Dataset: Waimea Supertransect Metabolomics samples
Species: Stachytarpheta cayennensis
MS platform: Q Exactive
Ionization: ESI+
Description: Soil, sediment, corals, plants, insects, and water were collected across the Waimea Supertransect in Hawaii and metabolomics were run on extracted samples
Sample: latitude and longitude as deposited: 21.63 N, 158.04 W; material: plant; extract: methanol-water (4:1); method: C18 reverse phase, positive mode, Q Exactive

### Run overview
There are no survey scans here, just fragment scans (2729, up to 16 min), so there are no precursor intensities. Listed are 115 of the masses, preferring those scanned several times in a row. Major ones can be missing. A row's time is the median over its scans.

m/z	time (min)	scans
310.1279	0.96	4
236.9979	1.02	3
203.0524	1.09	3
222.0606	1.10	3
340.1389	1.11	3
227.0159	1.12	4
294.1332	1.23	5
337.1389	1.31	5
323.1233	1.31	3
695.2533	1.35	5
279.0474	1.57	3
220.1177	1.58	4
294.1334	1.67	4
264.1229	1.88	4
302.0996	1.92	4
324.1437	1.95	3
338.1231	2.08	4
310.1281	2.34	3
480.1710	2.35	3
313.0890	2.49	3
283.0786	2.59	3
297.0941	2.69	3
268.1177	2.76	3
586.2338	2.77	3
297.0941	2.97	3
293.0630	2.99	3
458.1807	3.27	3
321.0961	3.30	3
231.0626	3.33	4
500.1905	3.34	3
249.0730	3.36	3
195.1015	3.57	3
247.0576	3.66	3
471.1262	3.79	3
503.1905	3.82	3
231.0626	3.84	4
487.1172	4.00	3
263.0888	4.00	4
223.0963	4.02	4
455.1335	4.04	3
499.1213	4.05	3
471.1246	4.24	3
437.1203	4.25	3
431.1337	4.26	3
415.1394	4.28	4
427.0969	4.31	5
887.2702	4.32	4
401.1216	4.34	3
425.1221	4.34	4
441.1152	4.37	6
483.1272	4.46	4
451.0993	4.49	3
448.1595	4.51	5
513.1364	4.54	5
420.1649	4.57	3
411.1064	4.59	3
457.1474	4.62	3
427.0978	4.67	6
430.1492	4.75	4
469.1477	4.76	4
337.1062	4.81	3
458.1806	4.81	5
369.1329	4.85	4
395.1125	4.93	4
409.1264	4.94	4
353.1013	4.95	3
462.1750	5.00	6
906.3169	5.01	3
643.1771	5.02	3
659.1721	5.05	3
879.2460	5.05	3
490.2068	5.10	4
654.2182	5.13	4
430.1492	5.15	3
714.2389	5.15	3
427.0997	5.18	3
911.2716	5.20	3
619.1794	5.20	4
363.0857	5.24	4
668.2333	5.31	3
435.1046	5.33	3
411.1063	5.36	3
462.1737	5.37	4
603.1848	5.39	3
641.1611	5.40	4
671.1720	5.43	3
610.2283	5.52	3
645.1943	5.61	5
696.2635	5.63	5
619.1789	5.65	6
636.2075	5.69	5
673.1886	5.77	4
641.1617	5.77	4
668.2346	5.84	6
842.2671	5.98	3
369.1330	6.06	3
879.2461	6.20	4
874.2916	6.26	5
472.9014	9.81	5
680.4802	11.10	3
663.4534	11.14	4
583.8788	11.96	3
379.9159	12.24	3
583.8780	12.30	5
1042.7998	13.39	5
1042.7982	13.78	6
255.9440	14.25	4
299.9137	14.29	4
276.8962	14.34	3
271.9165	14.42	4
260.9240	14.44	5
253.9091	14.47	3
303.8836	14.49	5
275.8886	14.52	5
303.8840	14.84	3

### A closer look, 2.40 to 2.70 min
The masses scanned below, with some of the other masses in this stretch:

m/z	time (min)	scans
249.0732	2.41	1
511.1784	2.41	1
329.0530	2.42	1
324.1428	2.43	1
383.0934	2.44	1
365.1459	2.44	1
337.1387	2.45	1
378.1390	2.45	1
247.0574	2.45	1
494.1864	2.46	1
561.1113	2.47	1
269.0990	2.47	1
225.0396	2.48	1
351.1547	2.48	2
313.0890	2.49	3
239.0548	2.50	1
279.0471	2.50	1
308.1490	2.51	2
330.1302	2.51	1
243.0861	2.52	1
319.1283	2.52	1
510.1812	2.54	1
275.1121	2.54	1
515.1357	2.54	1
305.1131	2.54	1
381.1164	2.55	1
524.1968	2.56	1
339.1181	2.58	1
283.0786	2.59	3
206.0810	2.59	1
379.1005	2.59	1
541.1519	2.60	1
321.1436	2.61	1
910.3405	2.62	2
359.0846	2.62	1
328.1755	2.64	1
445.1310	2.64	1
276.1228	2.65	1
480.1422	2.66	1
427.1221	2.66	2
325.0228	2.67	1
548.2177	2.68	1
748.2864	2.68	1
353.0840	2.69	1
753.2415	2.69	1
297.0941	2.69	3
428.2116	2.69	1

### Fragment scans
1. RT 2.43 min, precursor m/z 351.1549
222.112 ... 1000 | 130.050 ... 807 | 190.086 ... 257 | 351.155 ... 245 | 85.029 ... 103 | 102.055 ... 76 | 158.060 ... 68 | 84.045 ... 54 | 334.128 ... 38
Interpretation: Tentative composition C17H23N2O6+. Estimated probability 0.65. Likely class: Carboxylic acids and derivatives.
Annotated peaks: 84.045: C4H6NO+; 85.029: C4H5O2+; 102.055: C4H8NO2+; 130.050: C5H8NO3+; 158.060: C10H8NO+; 190.086: C11H12NO2+; 222.112: C12H16NO3+; 351.155: C17H23N2O6+ precursor

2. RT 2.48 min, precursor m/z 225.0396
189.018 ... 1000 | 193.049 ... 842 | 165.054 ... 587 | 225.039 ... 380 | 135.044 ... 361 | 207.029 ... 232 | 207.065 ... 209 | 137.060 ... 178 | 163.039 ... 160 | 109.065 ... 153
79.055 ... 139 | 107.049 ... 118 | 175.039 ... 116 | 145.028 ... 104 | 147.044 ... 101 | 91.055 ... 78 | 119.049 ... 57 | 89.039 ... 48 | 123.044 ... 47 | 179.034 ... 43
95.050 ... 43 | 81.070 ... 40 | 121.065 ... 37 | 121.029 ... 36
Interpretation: Composition C10H9O6+; not identified further. Possibly formed in the source. Estimated probability 0.96.
Annotated peaks: 79.055: C6H7+; 89.039: C7H5+; 91.055: C7H7+; 95.050: C6H7O+; 107.049: C7H7O+; 109.065: C7H9O+; 119.049: C8H7O+; 123.044: C7H7O2+; 135.044: C8H7O2+; 137.060: C8H9O2+; 145.028: C9H5O2+; 147.044: C9H7O2+; 163.039: C9H7O3+; 179.034: C9H7O4+; 207.029: C10H7O5+; 225.039: C10H9O6+ precursor

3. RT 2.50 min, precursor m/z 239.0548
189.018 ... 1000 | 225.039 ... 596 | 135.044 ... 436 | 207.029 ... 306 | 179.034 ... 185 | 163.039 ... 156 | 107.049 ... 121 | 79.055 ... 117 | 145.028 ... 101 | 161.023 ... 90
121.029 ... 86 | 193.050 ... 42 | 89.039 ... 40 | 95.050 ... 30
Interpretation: Ion C11H11O6+, likely [M+H]+ of C11H10O6; structure open. Estimated probability 0.97.
Annotated peaks: 79.055: C6H7+; 89.039: C7H5+; 107.049: C7H7O+; 121.029: C7H5O2+; 135.044: C8H7O2+; 145.028: C9H5O2+; 161.023: C9H5O3+; 163.039: C9H7O3+; 179.034: C9H7O4+; 193.050: C10H9O4+; 207.029: C10H7O5+; 225.039: C10H9O6+
Candidates for C11H10O6 [M+H]+, with the chance of each: COC(=O)C1=CC2C(=O)OC1C1OC(=O)CC21 0.26; COC(=O)C1=CC2OC(=O)C1C1CC(=O)OC21 0.07; COC12OC3C4OC(=O)C1C4C1C3OC(=O)C12 0.07; other 0.60

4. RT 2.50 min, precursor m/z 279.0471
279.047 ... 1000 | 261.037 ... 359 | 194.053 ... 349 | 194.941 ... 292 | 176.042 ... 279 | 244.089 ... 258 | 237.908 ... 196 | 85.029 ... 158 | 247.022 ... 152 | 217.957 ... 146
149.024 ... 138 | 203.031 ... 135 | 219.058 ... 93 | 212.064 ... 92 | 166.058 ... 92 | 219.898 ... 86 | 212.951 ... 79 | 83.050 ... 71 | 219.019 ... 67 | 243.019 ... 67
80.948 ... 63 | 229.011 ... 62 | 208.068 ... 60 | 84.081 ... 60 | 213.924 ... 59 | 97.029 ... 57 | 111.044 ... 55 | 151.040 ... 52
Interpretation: Losses from the precursor: H2O to 261.037, CH4O to 247.022. Low-mass fragments fit 111.044 C6H7O2+, 97.029 C5H5O2+, 83.050 C5H7O+. Formula: undetermined. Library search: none.

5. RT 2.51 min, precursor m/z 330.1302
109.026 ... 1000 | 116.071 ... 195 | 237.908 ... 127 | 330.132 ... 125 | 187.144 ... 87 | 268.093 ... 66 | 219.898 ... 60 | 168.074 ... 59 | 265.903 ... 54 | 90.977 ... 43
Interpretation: Tentative composition C16H21NNaO5+. This ion alone may not settle the call. Estimated probability 0.87.
Annotated peaks: 109.026: C4H6NaO2+; 116.071: C5H10NO2+; 330.132: C16H21NNaO5+ precursor

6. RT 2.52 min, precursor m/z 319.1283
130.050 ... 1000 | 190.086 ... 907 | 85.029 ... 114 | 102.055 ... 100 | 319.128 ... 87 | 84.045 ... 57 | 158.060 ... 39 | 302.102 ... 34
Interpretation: Ion C16H19N2O5+, likely [M+H]+ of C16H18N2O5; structure open. Estimated probability 0.84. Likely class: Carboxylic acids and derivatives.
Annotated peaks: 84.045: C4H6NO+; 85.029: C4H5O2+; 102.055: C4H8NO2+; 130.050: C5H8NO3+; 190.086: C11H12NO2+; 319.128: C16H19N2O5+ precursor

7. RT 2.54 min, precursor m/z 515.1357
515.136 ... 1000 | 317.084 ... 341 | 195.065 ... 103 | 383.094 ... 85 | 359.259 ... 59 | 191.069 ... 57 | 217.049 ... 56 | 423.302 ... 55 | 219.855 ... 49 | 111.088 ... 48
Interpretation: Tentative composition C20H28NaO14+. A better scan would help confirm this.

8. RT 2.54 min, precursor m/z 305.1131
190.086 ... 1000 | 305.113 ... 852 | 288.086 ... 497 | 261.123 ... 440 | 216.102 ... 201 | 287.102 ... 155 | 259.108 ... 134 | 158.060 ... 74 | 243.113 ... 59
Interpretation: Ion C15H17N2O5+, likely [M+H]+ of C15H16N2O5; structure open. Estimated probability 0.71.
Annotated peaks: 158.060: C10H8NO+; 190.086: C11H12NO2+; 216.102: C13H14NO2+; 243.113: C14H15N2O2+; 259.108: C14H15N2O3+; 261.123: C14H17N2O3+; 287.102: C15H15N2O4+; 288.086: C15H14NO5+; 305.113: C15H17N2O5+ precursor

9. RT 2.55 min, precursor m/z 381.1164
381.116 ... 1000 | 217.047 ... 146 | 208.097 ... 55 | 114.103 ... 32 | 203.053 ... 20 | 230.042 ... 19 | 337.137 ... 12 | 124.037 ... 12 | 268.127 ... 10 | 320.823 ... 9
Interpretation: Tentative composition C16H22NaO9+. A better scan would help confirm this. Estimated probability 0.59.
Annotated peaks: 203.053: C6H12NaO6+; 217.047: C10H10NaO4+; 230.042: C9H10O7+•; 381.116: C16H22NaO9+ precursor

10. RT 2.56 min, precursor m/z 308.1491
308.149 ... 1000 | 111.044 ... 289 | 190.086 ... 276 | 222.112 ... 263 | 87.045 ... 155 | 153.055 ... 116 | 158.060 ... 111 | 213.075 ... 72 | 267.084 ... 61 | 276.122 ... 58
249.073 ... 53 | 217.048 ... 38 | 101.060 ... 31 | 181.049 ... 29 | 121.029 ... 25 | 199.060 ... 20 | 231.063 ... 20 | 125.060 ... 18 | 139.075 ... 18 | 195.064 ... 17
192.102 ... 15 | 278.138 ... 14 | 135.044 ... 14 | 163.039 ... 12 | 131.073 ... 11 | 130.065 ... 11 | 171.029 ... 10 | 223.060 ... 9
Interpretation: Composition C16H22NO5+; not identified further. A better scan would help confirm this. Estimated probability 0.97.
Annotated peaks: 87.045: C4H7O2+; 101.060: C5H9O2+; 111.044: C6H7O2+; 121.029: C7H5O2+; 125.060: C7H9O2+; 135.044: C8H7O2+; 139.075: C8H11O2+; 153.055: C8H9O3+; 158.060: C10H8NO+; 163.039: C9H7O3+; 181.049: C9H9O4+; 190.086: C11H12NO2+; 192.102: C11H14NO2+; 199.060: C9H11O5+; 213.075: C10H13O5+; 222.112: C12H16NO3+; 278.138: C15H20NO4+; 308.149: C16H22NO5+ precursor

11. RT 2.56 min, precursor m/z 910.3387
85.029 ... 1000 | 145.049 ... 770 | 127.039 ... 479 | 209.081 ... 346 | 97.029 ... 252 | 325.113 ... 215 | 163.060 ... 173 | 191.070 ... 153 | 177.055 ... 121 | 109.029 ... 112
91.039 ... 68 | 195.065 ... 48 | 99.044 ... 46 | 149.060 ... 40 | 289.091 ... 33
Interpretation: Ion C35H60NO26+, likely [M+NH4]+ of C35H56O26; structure open. Estimated probability 0.73.
Annotated peaks: 85.029: C4H5O2+; 91.039: C3H7O3+; 97.029: C5H5O2+; 99.044: C5H7O2+; 109.029: C6H5O2+; 127.039: C6H7O3+; 145.049: C6H9O4+; 149.060: C9H9O2+; 163.060: C6H11O5+; 177.055: C10H9O3+; 191.070: C11H11O3+; 195.065: C10H11O4+; 209.081: C11H13O4+; 325.113: C12H21O10+

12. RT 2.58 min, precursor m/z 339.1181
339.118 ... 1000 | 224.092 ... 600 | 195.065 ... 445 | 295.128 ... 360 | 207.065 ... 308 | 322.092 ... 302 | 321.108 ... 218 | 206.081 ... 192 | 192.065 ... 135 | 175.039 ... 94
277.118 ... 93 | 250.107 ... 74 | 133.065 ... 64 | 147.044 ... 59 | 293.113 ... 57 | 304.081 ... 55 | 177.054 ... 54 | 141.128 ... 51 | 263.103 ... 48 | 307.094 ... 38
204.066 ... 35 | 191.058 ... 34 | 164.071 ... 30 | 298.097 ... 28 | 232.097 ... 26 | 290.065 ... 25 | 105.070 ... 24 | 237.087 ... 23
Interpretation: Composition C15H19N2O7+; not identified further. Estimated probability 0.95.
Annotated peaks: 105.070: C8H9+; 133.065: C9H9O+; 147.044: C9H7O2+; 164.071: C9H10NO2+; 175.039: C10H7O3+; 177.054: C10H9O3+; 192.065: C10H10NO3+; 195.065: C10H11O4+; 204.066: C11H10NO3+; 206.081: C11H12NO3+; 207.065: C11H11O4+; 224.092: C11H14NO4+; 232.097: C13H14NO3+; 250.107: C13H16NO4+; 263.103: C13H15N2O4+; 293.113: C14H17N2O5+; 295.128: C14H19N2O5+; 304.081: C15H14NO6+; 307.094: C14H15N2O6+; 322.092: C15H16NO7+; 339.118: C15H19N2O7+ precursor

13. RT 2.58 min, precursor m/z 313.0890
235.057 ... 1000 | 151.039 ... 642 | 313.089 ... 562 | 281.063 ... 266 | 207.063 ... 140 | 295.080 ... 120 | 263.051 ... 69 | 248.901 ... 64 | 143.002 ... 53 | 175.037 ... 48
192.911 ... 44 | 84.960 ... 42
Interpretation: Tentative composition C12H18NaO8+. This ion alone may not settle the call. Estimated probability 0.76.
Annotated peaks: 151.039: C8H7O3+; 175.037: C8H8NaO3+; 207.063: C9H12NaO4+; 235.057: C10H12NaO5+; 281.063: C11H14NaO7+; 295.080: C12H16NaO7+; 313.089: C12H18NaO8+ precursor

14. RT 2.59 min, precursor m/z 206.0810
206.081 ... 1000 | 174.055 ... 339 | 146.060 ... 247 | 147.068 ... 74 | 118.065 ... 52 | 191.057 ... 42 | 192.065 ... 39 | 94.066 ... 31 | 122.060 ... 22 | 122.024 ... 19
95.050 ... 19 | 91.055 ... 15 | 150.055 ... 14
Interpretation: Composition C11H12NO3+; not identified further. Estimated probability 1.00.
Annotated peaks: 91.055: C7H7+; 94.066: C6H8N+; 95.050: C6H7O+; 118.065: C8H8N+; 122.024: C6H4NO2+; 122.060: C7H8NO+; 146.060: C9H8NO+; 147.068: C9H9NO+•; 150.055: C8H8NO2+; 174.055: C10H8NO2+; 191.057: C10H9NO3+•; 192.065: C10H10NO3+; 206.081: C11H12NO3+ precursor

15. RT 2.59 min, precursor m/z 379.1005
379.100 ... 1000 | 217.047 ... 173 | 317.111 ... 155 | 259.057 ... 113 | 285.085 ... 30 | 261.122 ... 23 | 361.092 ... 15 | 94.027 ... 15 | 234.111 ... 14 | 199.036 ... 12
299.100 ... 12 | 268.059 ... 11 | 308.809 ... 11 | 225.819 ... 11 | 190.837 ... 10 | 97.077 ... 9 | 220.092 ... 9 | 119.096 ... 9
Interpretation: Tentative composition C16H20NaO9+. A better scan would help confirm this.

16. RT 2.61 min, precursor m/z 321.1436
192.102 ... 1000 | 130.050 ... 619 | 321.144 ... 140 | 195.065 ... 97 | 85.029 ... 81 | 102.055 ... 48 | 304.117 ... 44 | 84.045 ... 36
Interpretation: Ion C16H21N2O5+, likely [M+H]+ of C16H20N2O5; structure open. Estimated probability 0.76. Likely class: Carboxylic acids and derivatives.
Annotated peaks: 85.029: C4H5O2+; 102.055: C4H8NO2+; 130.050: C5H8NO3+; 192.102: C11H14NO2+; 195.065: C10H11O4+; 321.144: C16H21N2O5+ precursor

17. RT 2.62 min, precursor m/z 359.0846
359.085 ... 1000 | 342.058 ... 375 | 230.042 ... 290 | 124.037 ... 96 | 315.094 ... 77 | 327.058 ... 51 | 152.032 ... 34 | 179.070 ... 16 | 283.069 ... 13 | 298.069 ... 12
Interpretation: Losses from the precursor: NH3 to 342.058, CH4O to 327.058, C5H7NO3 to 230.042. Tentative formulas, best first: C13H19N4O4S2+, score 0.11. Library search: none.

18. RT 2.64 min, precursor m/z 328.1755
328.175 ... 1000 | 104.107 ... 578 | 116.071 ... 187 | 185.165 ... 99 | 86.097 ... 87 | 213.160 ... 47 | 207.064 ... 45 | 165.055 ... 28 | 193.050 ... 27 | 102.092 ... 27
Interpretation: Tentative composition C16H26NO6+. This ion alone may not settle the call. Estimated probability 0.59.
Annotated peaks: 86.097: C5H12N+; 102.092: C5H12NO+; 104.107: C5H14NO+; 116.071: C5H10NO2+; 165.055: C9H9O3+; 328.175: C16H26NO6+ precursor

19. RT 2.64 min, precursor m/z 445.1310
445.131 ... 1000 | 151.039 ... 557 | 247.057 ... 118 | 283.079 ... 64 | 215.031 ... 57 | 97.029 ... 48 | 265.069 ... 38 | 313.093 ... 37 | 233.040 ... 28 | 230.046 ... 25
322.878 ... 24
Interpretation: Tentatively Lamiide, COC(=O)C1=COC(OC2OC(CO)C(O)C(O)C2O)C2C1(O)CC(O)C2(C)O or a related isomer (C17H26O12, [M+Na]+). Estimated probability 0.64. Likely class: Prenol lipids.
Annotated peaks: 97.029: C5H5O2+; 151.039: C8H7O3+; 247.057: C11H12NaO5+; 265.069: C11H14NaO6+; 283.079: C11H16NaO7+; 313.093: C14H17O8+; 445.131: C17H26NaO12+ precursor
Candidates for C17H26O12 [M+Na]+, with the chance of each: Lamiide, COC(=O)C1=COC(OC2OC(CO)C(O)C(O)C2O)C2C1(O)CC(O)C2(C)O 0.07; COC(=O)C1=COC(OC2OC(CO)C(O)C(O)C2O)C2C(C)(O)CC(O)C12O 0.06; other 0.87

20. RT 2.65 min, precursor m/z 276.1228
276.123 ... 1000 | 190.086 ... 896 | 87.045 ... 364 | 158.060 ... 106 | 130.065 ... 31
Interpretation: Composition C15H18NO4+; not identified further. Estimated probability 0.98.
Annotated peaks: 87.045: C4H7O2+; 158.060: C10H8NO+; 190.086: C11H12NO2+; 276.123: C15H18NO4+ precursor

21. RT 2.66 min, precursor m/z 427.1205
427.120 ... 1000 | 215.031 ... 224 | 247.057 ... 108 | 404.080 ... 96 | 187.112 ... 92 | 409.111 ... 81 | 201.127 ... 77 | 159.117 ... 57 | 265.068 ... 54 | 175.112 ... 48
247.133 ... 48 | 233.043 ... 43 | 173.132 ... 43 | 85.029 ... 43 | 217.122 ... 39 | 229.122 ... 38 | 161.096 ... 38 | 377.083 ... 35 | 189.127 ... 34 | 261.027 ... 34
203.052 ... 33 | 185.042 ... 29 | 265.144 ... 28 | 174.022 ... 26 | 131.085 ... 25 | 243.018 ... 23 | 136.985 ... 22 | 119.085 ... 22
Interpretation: Tentatively Theviridoside, COC(=O)C1=COC(OC2OC(CO)C(O)C(O)C2O)C2C(CO)=CCC12O or a related isomer (C17H24O11, [M+Na]+). Estimated probability 0.51.
Annotated peaks: 85.029: C4H5O2+; 119.085: C9H11+; 131.085: C10H11+; 136.985: C4H2NaO4+; 159.117: C12H15+; 161.096: C11H13O+; 173.132: C13H17+; 175.112: C12H15O+; 185.042: C6H10NaO5+; 187.112: C13H15O+; 189.127: C13H17O+; 201.127: C14H17O+; 203.052: C6H12NaO6+; 215.031: C10H8NaO4+; 217.122: C14H17O2+; 229.122: C15H17O2+; 233.043: C10H10NaO5+; 247.057: C11H12NaO5+; 247.133: C15H19O3+; 265.068: C11H14NaO6+; 265.144: C15H21O4+; 409.111: C17H22NaO10+; 427.120: C17H24NaO11+ precursor
Candidates for C17H24O11 [M+Na]+, with the chance of each: Theviridoside, COC(=O)C1=COC(OC2OC(CO)C(O)C(O)C2O)C2C(CO)=CCC12O 0.18; hastatoside, COC(=O)C1=COC(OC2OC(CO)C(O)C(O)C2O)C2C(C)CC(=O)C12O 0.06; gardenoside, COC(=O)C1=COC(OC2OC(CO)C(O)C(O)C2O)C2C1C=CC2(O)CO 0.06; COC(=O)C1=COC(OC2OC(CO)C(O)C(O)C2O)C2C1(O)CC1OC12C 0.05; other 0.65

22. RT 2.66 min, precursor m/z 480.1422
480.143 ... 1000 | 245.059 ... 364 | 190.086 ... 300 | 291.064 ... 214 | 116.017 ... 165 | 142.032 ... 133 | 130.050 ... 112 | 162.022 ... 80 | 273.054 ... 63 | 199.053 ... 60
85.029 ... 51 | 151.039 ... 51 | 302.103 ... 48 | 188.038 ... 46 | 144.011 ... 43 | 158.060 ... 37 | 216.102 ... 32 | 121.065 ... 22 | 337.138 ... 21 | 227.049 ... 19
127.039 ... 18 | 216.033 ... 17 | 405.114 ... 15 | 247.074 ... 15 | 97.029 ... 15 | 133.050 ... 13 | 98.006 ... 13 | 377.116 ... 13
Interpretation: Low-mass fragments fit 130.050 C5H8NO3+, 127.039 C6H7O3+, 121.065 C8H9O+, 85.029 C4H5O2+. Formula: undetermined. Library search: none.

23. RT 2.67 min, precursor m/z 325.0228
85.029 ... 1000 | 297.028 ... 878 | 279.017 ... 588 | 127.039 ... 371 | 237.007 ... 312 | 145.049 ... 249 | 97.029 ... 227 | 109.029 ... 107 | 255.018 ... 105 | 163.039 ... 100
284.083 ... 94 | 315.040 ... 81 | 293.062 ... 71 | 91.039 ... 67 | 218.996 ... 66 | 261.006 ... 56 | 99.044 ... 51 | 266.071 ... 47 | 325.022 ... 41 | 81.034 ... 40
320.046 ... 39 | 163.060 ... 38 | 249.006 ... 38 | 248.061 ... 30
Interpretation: Losses from the precursor: CO to 297.028, CH2O2 to 279.017. Tentative formulas, best first: C10H13O10S+, score 0.57. If right, neutral C10H12O10S, [M+H]+. Assuming C10H13O10S+: peaks explained: 297.028 C9H13O9S+, 279.017 C9H11O8S+, 261.006 C9H9O7S+, 255.018 C7H11O8S+, 237.007 C7H9O7S+, 218.996 C7H7O6S+, 163.039 C9H7O3+, 145.049 C6H9O4+, 127.039 C6H7O3+, 109.029 C6H5O2+, 99.044 C5H7O2+, 97.029 C5H5O2+, 91.039 C3H7O3+, 85.029 C4H5O2+. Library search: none.

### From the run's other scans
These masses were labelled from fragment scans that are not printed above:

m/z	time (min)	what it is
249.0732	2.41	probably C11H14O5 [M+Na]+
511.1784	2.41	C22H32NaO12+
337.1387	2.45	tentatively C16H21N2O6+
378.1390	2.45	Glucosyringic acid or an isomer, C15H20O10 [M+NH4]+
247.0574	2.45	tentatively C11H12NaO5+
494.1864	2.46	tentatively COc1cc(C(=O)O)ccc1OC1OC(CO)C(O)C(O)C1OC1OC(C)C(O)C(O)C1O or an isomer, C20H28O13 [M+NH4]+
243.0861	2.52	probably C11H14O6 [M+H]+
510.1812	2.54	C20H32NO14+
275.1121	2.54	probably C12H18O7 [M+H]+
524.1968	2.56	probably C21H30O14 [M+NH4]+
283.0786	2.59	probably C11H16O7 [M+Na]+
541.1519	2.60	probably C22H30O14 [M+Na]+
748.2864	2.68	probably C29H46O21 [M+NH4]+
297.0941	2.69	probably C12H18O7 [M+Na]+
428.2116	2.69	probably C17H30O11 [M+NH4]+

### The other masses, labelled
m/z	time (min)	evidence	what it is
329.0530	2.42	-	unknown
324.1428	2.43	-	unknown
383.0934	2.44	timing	probably [M+Na]+ of the molecule that gives 378.1390 (Glucosyringic acid or an isomer)
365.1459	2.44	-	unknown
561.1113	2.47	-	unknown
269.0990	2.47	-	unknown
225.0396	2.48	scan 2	C10H9O6+
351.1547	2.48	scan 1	tentatively C17H23N2O6+
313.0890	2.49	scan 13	tentatively C12H18NaO8+
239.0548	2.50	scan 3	probably C11H10O6 [M+H]+
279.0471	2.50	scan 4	unknown
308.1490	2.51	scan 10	probably C16H22NO5+
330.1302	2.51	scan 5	tentatively C16H21NNaO5+
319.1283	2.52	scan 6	probably C16H18N2O5 [M+H]+
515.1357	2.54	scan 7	tentatively C20H28NaO14+
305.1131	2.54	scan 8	probably C15H16N2O5 [M+H]+
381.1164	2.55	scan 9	tentatively C16H22NaO9+
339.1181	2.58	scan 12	C15H19N2O7+
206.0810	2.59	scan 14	C11H12NO3+
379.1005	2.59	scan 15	tentatively C16H20NaO9+
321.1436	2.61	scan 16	probably C16H20N2O5 [M+H]+
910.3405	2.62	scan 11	probably C35H56O26 [M+NH4]+
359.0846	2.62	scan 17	unknown
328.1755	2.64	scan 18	tentatively C16H26NO6+
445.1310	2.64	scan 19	tentatively Lamiide or an isomer, C17H26O12 [M+Na]+
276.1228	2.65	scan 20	C15H18NO4+
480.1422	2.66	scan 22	unknown
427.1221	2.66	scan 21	tentatively Theviridoside or an isomer, C17H24O11 [M+Na]+
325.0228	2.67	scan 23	unknown
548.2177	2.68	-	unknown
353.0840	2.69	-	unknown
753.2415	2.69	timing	probably [M+Na]+ of the molecule that gives 748.2864 (C29H46O21)

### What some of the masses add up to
- At 2.45 min, 2 masses probably come from one molecule, Glucosyringic acid or an isomer (C15H20O10): 378.1390 [M+NH4]+ and 383.0934 [M+Na]+.
- At 2.68 min, 2 masses probably come from one molecule, C29H46O21: 748.2864 [M+NH4]+ and 753.2415 [M+Na]+.